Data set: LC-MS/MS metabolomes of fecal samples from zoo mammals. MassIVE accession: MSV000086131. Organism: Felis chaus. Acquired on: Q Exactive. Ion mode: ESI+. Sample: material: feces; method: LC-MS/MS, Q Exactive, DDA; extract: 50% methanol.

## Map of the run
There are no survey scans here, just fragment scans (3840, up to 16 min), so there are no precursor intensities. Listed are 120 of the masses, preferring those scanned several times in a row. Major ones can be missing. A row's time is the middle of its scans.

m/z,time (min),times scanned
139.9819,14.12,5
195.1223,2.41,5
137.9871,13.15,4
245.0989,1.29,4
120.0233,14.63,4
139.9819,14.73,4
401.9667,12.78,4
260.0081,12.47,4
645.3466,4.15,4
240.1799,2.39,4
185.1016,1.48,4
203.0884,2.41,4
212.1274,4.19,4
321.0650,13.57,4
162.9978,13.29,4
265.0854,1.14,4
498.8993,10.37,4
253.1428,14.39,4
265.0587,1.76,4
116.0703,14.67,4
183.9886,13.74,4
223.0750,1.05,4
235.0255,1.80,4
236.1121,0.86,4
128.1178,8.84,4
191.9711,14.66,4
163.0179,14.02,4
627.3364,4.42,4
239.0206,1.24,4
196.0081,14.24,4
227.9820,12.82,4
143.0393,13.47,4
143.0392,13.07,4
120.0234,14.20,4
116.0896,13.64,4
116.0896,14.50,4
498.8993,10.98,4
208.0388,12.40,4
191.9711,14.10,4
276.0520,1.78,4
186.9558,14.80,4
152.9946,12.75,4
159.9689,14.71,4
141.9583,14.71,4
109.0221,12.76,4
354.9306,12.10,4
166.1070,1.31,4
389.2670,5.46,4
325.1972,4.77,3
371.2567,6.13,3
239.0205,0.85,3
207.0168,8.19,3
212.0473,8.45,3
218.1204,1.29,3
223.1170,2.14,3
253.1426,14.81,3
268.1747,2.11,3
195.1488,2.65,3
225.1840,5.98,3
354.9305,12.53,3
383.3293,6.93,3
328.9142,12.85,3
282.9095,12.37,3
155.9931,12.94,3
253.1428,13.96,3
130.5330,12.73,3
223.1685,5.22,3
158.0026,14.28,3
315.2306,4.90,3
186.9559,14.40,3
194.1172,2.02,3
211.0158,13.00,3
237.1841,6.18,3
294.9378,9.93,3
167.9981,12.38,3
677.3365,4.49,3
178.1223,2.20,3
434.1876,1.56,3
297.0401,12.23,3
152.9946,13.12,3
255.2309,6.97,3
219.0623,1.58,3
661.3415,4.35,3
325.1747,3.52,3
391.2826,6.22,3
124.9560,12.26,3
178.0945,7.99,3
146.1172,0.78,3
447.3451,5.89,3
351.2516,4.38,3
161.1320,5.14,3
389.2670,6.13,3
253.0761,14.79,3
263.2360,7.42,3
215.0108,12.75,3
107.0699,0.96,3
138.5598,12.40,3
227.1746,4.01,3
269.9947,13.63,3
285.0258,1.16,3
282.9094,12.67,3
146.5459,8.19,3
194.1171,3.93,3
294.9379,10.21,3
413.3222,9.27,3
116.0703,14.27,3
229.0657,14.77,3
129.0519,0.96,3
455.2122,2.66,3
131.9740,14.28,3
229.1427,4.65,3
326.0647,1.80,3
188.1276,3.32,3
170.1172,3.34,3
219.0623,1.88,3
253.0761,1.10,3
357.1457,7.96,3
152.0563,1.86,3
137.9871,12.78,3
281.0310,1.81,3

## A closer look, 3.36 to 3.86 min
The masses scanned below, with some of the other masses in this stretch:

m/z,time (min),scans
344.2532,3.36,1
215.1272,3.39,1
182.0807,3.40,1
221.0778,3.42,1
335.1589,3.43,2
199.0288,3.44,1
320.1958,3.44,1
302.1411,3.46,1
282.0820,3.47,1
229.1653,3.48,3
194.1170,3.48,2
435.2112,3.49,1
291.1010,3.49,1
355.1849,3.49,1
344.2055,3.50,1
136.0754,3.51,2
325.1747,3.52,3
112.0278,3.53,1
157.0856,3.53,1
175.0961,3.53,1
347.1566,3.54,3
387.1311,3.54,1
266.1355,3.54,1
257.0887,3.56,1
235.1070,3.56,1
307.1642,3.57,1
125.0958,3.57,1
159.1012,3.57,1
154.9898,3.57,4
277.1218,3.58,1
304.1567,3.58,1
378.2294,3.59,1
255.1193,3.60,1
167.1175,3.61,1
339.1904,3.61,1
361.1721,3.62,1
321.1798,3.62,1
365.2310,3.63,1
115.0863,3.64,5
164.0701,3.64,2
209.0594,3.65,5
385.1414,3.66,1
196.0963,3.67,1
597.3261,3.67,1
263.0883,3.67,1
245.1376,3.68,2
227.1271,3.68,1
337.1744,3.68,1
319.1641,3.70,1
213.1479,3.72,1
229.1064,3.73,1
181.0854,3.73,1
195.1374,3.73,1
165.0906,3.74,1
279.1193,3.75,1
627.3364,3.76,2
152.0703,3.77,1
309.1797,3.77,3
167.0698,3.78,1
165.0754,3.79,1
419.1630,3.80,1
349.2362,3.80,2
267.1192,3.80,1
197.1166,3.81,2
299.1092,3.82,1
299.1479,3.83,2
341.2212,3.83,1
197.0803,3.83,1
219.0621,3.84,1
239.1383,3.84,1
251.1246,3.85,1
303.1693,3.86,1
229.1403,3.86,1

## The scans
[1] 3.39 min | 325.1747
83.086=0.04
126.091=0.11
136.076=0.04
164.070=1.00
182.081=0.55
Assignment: Tentative composition C16H25N2O5+. Another ion of the same compound would help confirm this.
Fragment ions:
  126.091 C7H12NO+
  164.070 C9H10NO2+
  182.081 C9H12NO3+

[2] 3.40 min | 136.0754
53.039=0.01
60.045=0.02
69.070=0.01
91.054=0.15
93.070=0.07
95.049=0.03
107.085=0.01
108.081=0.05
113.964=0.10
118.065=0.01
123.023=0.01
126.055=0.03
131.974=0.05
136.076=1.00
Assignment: Ion formula C8H10NO+; adduct and structure open.
Fragment ions:
  53.039 C4H5+ (loss of C4H5NO)
  60.045 C2H6NO+ (loss of C6H4)
  69.070 C5H9+ (loss of C3HNO)
  91.054 C7H7+ (loss of CH3NO)
  93.070 C7H9+ (loss of HNCO)
  95.049 C6H7O+ (loss of C2H3N)
  108.081 C7H10N+ (loss of CO)
  118.065 C8H8N+ (loss of H2O)
  136.076 C8H10NO+ precursor

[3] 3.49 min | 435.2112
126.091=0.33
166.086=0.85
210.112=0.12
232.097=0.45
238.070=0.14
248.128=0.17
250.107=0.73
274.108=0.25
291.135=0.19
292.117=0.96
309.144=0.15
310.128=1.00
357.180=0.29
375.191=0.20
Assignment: Tentative composition C22H31N2O7+.
Fragment ions:
  126.091 C7H12NO+
  166.086 C9H12NO2+
  210.112 C11H16NO3+
  232.097 C13H14NO3+
  238.070 C11H12NO5+
  248.128 C14H18NO3+
  250.107 C13H16NO4+
  274.108 C15H16NO4+
  309.144 C15H21N2O5+
  310.128 C15H20NO6+
  357.180 C20H25N2O4+ (loss of C2H6O3)
  375.191 C20H27N2O5+ (loss of C2H4O2)

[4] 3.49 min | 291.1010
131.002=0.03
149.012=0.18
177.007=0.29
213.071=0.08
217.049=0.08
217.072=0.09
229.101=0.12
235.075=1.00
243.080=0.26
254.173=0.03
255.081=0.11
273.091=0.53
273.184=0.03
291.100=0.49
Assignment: Mass differences fit H2O to 273.091, 2 H2O to 255.081. Candidate ion formulas, none certain: C19H15O3+, score 0.92. Under C19H15O3+: fragments: 273.091 C19H13O2+, 255.081 C19H11O+, 243.080 C18H11O+, 235.075 C16H11O2+, 229.101 C18H13+, 213.071 C17H9+.

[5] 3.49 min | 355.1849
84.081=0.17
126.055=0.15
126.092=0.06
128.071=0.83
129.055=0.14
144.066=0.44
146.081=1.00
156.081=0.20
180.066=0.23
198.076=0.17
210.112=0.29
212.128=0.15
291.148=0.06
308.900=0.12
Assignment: Ion C17H27N2O6+, likely [M+H]+ of C17H26N2O6; structure open.
Fragment ions:
  84.081 C5H10N+
  126.055 C6H8NO2+
  126.092 C7H12NO+
  128.071 C6H10NO2+
  129.055 C6H9O3+
  144.066 C6H10NO3+
  146.081 C6H12NO3+
  156.081 C11H10N+
  180.066 C9H10NO3+
  198.076 C9H12NO4+
  210.112 C11H16NO3+
  212.128 C11H18NO3+

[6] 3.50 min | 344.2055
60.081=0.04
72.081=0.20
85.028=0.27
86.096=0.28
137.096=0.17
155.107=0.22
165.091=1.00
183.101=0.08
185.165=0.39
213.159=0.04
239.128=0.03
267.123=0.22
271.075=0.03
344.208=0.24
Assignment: Ion C17H30NO6+, likely [M+H]+ of C17H29NO6; structure open. Class: Fatty Acyls.
Fragment ions:
  60.081 C3H10N+
  72.081 C4H10N+
  85.028 C4H5O2+
  86.096 C5H12N+
  137.096 C9H13O+
  155.107 C9H15O2+
  165.091 C10H13O2+
  183.101 C10H15O3+
  267.123 C14H19O5+
  344.208 C17H30NO6+ precursor

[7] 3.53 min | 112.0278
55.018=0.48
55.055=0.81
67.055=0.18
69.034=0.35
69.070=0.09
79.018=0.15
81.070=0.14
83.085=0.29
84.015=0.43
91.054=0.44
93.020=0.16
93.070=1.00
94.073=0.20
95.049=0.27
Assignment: Fragments with one fitting formula: 55.018 C3H3O+.

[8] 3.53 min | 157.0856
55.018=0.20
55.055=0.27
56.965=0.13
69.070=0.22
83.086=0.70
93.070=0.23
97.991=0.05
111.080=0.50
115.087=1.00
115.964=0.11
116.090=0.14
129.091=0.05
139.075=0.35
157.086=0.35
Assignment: Ion formula C8H13O3+; adduct and structure open.
Fragment ions:
  55.018 C3H3O+
  55.055 C4H7+
  69.070 C5H9+ (loss of C3H4O3)
  83.086 C6H11+ (loss of C2H2O3)
  93.070 C7H9+ (loss of CH2O2 + H2O)
  111.080 C7H11O+ (loss of CH2O2)
  129.091 C7H13O2+ (loss of CO)
  139.075 C8H11O2+ (loss of H2O)
  157.086 C8H13O3+ precursor

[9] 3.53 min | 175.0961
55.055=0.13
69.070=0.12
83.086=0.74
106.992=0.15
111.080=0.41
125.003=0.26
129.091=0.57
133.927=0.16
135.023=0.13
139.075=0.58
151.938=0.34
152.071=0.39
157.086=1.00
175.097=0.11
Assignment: Ion C8H15O4+, likely [M+H]+ of C8H14O4; structure open.
Fragment ions:
  55.055 C4H7+
  69.070 C5H9+
  83.086 C6H11+ (loss of C2H4O4)
  111.080 C7H11O+ (loss of CH2O2 + H2O)
  129.091 C7H13O2+ (loss of CH2O2)
  139.075 C8H11O2+ (loss of 2 H2O)
  157.086 C8H13O3+ (loss of H2O)
  175.097 C8H15O4+ precursor

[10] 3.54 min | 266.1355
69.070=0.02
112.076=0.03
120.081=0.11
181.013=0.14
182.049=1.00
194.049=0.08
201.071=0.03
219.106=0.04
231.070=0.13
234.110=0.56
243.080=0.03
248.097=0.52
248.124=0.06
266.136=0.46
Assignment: Mass differences fit CH4O to 234.110.

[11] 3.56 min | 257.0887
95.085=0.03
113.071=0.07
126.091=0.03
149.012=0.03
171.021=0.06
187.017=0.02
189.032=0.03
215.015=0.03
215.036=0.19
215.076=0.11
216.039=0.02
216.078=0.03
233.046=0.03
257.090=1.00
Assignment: Ion formula C12H14N2NaO3+; adduct and structure open. Another ion of the same compound would help confirm this.

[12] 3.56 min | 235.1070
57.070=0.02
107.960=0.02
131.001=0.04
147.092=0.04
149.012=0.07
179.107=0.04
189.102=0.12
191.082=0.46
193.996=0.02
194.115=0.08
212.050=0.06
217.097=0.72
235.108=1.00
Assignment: [M+H]+ of C12H14N2O3; best candidate, uncertain: 4-(2-hydroxyethyl)-6,7-dimethyl-1H-quinoxaline-2,3-dione, Cc1cc2[nH]c(=O)c(=O)n(CCO)c2cc1C.
Ranked candidates for C12H14N2O3 [M+H]+:
  4-(2-hydroxyethyl)-6,7-dimethyl-1H-quinoxaline-2,3-dione, Cc1cc2[nH]c(=O)c(=O)n(CCO)c2cc1C (53%)
  not listed (47%)
Fragment ions:
  147.092 C9H11N2+ (loss of C3H4O3)
  179.107 C11H15O2+ (loss of CN2O)
  189.102 C11H13N2O+ (loss of CH2O2)
  191.082 C10H11N2O2+ (loss of C2H4O)
  217.097 C12H13N2O2+ (loss of H2O)
  235.108 C12H15N2O3+ precursor

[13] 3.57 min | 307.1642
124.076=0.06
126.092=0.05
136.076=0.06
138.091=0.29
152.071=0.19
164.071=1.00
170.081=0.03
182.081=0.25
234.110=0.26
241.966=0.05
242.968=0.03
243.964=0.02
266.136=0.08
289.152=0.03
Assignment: Ion formula C16H23N2O4+; adduct and structure open.
Fragment ions:
  124.076 C7H10NO+
  126.092 C7H12NO+
  136.076 C8H10NO+
  138.091 C8H12NO+
  152.071 C8H10NO2+
  164.071 C9H10NO2+
  182.081 C9H12NO3+

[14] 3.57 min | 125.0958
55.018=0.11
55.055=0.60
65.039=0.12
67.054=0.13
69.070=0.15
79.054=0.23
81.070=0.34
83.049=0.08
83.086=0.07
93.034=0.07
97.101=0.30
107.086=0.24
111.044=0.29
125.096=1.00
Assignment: Ion formula C8H13O+; adduct and structure open.
Fragment ions:
  55.018 C3H3O+ (loss of C5H10)
  55.055 C4H7+ (loss of C4H6O)
  65.039 C5H5+ (loss of C3H8O)
  67.054 C5H7+ (loss of C3H6O)
  69.070 C5H9+ (loss of C3H4O)
  79.054 C6H7+ (loss of C2H6O)
  81.070 C6H9+ (loss of C2H4O)
  83.049 C5H7O+ (loss of C3H6)
  83.086 C6H11+ (loss of C2H2O)
  97.101 C7H13+ (loss of CO)
  107.086 C8H11+ (loss of H2O)
  125.096 C8H13O+ precursor

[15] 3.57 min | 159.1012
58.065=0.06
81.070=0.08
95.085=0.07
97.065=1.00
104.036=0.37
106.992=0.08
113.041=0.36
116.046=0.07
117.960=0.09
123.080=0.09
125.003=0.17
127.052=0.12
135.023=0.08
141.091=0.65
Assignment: Ion C8H15O3+, likely [M+H]+ of C8H14O3; structure open.
Fragment ions:
  81.070 C6H9+ (loss of C2H6O3)
  95.085 C7H11+ (loss of CH2O2 + H2O)
  97.065 C6H9O+ (loss of C2H6O2)
  123.080 C8H11O+ (loss of 2 H2O)
  141.091 C8H13O2+ (loss of H2O)

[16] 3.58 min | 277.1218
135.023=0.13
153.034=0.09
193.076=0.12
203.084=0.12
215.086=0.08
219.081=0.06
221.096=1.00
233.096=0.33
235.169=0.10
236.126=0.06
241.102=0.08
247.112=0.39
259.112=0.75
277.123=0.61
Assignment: Tentative composition C19H17O2+.
Fragment ions:
  215.086 C17H11+ (loss of C2H6O2)
  219.081 C16H11O+ (loss of C3H6O)
  221.096 C16H13O+ (loss of C3H4O)
  233.096 C17H13O+ (loss of C2H4O)
  241.102 C19H13+ (loss of 2 H2O)
  247.112 C18H15O+ (loss of CH2O)
  259.112 C19H15O+ (loss of H2O)
  277.123 C19H17O2+ precursor

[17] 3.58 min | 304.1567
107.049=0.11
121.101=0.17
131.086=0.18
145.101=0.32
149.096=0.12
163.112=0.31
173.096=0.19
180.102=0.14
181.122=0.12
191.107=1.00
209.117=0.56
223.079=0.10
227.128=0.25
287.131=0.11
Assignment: Ion C14H26NO4S+, likely [M+NH4]+ of C14H22O4S; structure open. This scan alone may not settle the call.
Fragment ions:
  107.049 C7H7O+
  121.101 C9H13+
  131.086 C10H11+
  145.101 C11H13+
  149.096 C10H13O+
  163.112 C11H15O+
  173.096 C12H13O+
  180.102 C10H14NO2+
  181.122 C11H17O2+
  191.107 C12H15O2+
  209.117 C12H17O3+
  223.079 C12H15O2S+
  227.128 C12H19O4+ (loss of C2H7NS)
  287.131 C14H23O4S+ (loss of NH3)

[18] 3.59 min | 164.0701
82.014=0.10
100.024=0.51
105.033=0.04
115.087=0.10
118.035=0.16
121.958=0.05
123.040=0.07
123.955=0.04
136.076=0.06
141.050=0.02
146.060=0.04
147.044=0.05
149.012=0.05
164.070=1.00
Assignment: Ion formula C9H10NO2+; adduct and structure open. Another ion of the same compound would help confirm this.

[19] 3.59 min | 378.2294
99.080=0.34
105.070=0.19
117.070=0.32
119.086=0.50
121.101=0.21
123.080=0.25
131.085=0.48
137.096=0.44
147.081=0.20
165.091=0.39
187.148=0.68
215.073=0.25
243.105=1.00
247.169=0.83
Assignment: Fragments with one fitting formula: 137.096 C9H13O+, 131.085 C10H11+, 123.080 C8H11O+, 121.101 C9H13+, 119.086 C9H11+, 117.070 C9H9+, 105.070 C8H9+, 99.080 C6H11O+. Candidate ion formulas, none certain: C18H36NO5S+, score 0.38.

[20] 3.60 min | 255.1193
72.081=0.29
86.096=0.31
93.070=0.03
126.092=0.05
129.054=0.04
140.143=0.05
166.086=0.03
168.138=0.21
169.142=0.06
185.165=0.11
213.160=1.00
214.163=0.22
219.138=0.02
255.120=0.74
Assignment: Not annotated.

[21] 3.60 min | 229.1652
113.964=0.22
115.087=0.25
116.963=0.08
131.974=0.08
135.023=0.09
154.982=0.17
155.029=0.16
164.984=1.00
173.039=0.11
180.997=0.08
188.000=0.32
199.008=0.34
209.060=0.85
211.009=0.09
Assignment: Tentative composition C10H21N4O2+. The call may need more than this one scan. Much of the strong signal is not assigned to this ion.

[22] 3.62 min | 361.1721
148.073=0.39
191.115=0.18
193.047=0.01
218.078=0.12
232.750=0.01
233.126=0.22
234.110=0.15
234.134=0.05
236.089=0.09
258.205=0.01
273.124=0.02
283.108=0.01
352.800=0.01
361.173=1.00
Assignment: Candidate ion formulas, none certain: C17H26N2NaO5+, score 0.10.

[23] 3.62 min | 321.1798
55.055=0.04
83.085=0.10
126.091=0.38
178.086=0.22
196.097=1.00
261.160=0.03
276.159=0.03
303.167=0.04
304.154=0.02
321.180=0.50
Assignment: Tentative composition C17H25N2O4+.
Fragment ions:
  83.085 C6H11+
  126.091 C7H12NO+
  178.086 C10H12NO2+
  196.097 C10H14NO3+
  321.180 C17H25N2O4+ precursor

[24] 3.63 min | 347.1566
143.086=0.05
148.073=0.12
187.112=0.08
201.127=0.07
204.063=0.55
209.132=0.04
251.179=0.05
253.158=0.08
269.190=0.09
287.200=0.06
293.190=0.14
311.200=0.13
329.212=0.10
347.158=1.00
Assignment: Tentative composition C16H24N2NaO5+. Another ion of the same compound would help confirm this.
Fragment ions:
  143.086 C11H11+
  148.073 C7H11NNaO+
  187.112 C13H15O+
  201.127 C14H17O+
  204.063 C9H11NNaO3+
  347.158 C16H24N2NaO5+ precursor

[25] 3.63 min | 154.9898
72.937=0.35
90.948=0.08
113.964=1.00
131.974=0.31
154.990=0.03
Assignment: Reads as inorganic or metal-containing ion.

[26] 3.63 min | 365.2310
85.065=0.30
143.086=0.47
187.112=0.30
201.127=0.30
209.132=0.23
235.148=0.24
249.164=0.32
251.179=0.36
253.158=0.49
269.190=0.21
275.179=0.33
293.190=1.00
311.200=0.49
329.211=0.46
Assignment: Ion C21H33O5+, likely [M+H]+ of C21H32O5; structure open. Class: Steroids and steroid derivatives.
Fragment ions:
  85.065 C5H9O+
  143.086 C11H11+
  187.112 C13H15O+
  201.127 C14H17O+
  235.148 C18H19+
  249.164 C19H21+
  251.179 C19H23+
  253.158 C18H21O+
  269.190 C19H25O+
  275.179 C21H23+
  293.190 C21H25O+
  311.200 C21H27O2+ (loss of 3 H2O)
  329.211 C21H29O3+ (loss of 2 H2O)

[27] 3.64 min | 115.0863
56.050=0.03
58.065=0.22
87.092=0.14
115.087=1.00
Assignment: [M+H]+ of C5H10N2O; best candidate, uncertain: 1,3-Dimethyl-2-imidazolidinone, CN1CCN(C)C1=O.
Ranked candidates for C5H10N2O [M+H]+:
  1,3-Dimethyl-2-imidazolidinone, CN1CCN(C)C1=O (68%)
  1-methylpiperazin-2-one, CN1CCNCC1=O (7%)
  not listed (25%)
Fragment ions:
  56.050 C3H6N+ (loss of C2H5NO)
  58.065 C3H8N+ (loss of C2H3NO)
  87.092 C4H11N2+ (loss of CO)
  115.087 C5H11N2O+ precursor

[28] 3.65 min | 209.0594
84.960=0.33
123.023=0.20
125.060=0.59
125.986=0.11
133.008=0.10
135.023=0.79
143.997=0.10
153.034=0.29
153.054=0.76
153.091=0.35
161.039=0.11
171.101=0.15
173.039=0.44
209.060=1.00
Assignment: Tentative composition C14H9O2+. May be an in-source fragment.

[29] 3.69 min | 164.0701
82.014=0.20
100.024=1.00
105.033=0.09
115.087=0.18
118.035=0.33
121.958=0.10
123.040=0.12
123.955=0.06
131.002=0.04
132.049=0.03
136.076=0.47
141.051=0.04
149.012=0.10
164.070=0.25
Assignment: Ion formula C9H10NO2+; adduct and structure open. Another ion of the same compound would help confirm this. Much of the strong signal is not assigned to this ion.

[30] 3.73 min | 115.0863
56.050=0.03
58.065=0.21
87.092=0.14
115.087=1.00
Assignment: [M+H]+ of C5H10N2O; best candidate, uncertain: 1,3-Dimethyl-2-imidazolidinone, CN1CCN(C)C1=O.
Ranked candidates for C5H10N2O [M+H]+:
  1,3-Dimethyl-2-imidazolidinone, CN1CCN(C)C1=O (68%)
  1-methylpiperazin-2-one, CN1CCNCC1=O (7%)
  not listed (25%)
Fragment ions:
  56.050 C3H6N+ (loss of C2H5NO)
  58.065 C3H8N+ (loss of C2H3NO)
  87.092 C4H11N2+ (loss of CO)
  115.087 C5H11N2O+ precursor

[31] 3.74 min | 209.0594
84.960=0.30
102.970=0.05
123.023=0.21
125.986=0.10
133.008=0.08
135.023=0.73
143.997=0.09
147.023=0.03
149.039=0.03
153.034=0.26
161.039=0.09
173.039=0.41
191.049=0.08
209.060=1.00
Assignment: Mass differences fit H2O to 191.049, 2 H2O to 173.039.

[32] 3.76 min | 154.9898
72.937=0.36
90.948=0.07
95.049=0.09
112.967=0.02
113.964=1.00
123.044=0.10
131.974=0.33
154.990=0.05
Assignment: Reads as inorganic or metal-containing ion.

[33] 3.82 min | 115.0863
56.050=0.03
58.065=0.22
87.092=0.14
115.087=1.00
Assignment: [M+H]+ of C5H10N2O; best candidate, uncertain: 1,3-Dimethyl-2-imidazolidinone, CN1CCN(C)C1=O.
Ranked candidates for C5H10N2O [M+H]+:
  1,3-Dimethyl-2-imidazolidinone, CN1CCN(C)C1=O (68%)
  1-methylpiperazin-2-one, CN1CCNCC1=O (7%)
  not listed (25%)
Fragment ions:
  56.050 C3H6N+ (loss of C2H5NO)
  58.065 C3H8N+ (loss of C2H3NO)
  87.092 C4H11N2+ (loss of CO)
  115.087 C5H11N2O+ precursor

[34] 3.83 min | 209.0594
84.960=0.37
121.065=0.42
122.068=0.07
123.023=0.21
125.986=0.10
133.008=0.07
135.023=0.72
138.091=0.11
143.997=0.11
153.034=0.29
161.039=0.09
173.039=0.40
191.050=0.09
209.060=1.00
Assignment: Likely calcium adduct ion: CaC8H13N2O2+.

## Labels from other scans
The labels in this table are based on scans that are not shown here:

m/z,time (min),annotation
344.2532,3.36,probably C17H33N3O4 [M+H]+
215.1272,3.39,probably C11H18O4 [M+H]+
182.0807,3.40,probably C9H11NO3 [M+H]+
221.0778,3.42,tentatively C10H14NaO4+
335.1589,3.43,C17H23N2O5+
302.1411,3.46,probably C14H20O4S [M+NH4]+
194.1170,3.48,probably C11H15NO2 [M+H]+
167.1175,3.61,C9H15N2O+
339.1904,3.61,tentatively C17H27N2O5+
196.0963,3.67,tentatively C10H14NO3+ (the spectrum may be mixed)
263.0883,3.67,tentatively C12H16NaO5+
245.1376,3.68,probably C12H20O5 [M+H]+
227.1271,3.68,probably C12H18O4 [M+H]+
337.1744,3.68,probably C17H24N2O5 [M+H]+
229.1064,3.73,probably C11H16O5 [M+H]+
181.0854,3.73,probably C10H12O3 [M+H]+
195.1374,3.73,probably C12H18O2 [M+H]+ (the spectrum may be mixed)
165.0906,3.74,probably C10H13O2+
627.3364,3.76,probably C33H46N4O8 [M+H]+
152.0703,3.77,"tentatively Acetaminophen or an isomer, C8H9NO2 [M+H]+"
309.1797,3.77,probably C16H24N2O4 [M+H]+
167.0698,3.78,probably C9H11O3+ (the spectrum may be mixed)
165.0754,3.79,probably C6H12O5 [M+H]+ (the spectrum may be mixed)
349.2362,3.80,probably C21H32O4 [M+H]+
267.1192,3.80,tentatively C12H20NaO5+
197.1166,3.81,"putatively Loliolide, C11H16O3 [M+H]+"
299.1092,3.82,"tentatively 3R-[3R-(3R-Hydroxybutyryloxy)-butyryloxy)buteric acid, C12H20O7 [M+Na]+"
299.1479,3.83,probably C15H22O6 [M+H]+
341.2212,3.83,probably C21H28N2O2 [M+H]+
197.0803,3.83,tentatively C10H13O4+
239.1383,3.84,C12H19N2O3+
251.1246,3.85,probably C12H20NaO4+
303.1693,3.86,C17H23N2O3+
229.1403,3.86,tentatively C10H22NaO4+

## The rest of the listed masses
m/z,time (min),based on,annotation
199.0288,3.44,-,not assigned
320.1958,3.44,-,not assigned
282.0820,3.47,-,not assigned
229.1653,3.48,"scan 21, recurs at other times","tentatively C10H21N4O2+ (the spectrum may be mixed) (perhaps background, or a peak's tail)"
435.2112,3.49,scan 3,tentatively C22H31N2O7+
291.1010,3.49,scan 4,not assigned
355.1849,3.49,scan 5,probably C17H26N2O6 [M+H]+
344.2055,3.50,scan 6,probably C17H29NO6 [M+H]+
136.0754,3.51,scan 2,C8H10NO+
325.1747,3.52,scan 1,tentatively C16H25N2O5+
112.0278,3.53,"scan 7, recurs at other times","not assigned (perhaps background, or a peak's tail)"
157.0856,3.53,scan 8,C8H13O3+
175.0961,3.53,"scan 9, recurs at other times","probably C8H14O4 [M+H]+ (perhaps background, or a peak's tail)"
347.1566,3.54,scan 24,tentatively C16H24N2NaO5+
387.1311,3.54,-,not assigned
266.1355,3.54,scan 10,not assigned
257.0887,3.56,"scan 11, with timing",probably [M+Na]+ of the molecule that gives 235.1070 (C12H14N2O3)
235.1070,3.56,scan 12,"tentatively 4-(2-hydroxyethyl)-6,7-dimethyl-1H-quinoxaline-2,3-dione, C12H14N2O3 [M+H]+"
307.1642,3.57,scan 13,C16H23N2O4+
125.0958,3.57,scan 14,C8H13O+
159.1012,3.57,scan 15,probably C8H14O3 [M+H]+
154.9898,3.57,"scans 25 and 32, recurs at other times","probably an inorganic or metal-containing ion (perhaps background, or a peak's tail)"
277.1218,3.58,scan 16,tentatively C19H17O2+
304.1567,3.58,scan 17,probably C14H22O4S [M+NH4]+
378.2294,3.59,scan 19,not assigned
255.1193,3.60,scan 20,not assigned
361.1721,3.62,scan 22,not assigned
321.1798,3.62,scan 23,tentatively C17H25N2O4+
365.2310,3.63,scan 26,probably C21H32O5 [M+H]+
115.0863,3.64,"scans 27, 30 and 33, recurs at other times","tentatively 1,3-Dimethyl-2-imidazolidinone, C5H10N2O [M+H]+ (perhaps background, or a peak's tail)"
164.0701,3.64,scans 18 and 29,probably C9H10NO2+
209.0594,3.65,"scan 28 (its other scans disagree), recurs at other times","tentatively C14H9O2+ (perhaps background, or a peak's tail)"
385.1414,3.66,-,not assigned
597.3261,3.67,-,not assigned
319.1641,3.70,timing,probably [M+H-H2O]+ of the molecule that gives 337.1744 (C17H24N2O5)
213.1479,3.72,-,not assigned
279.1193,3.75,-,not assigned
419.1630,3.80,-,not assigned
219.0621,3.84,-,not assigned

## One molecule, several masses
- At 3.56 min, 2 masses probably come from one molecule, tentatively 4-(2-hydroxyethyl)-6,7-dimethyl-1H-quinoxaline-2,3-dione (C12H14N2O3): 235.1070 [M+H]+ and 257.0887 [M+Na]+.
- At 3.68 min, 2 masses probably come from one molecule, C17H24N2O5: 337.1744 [M+H]+ and 319.1641 [M+H-H2O]+.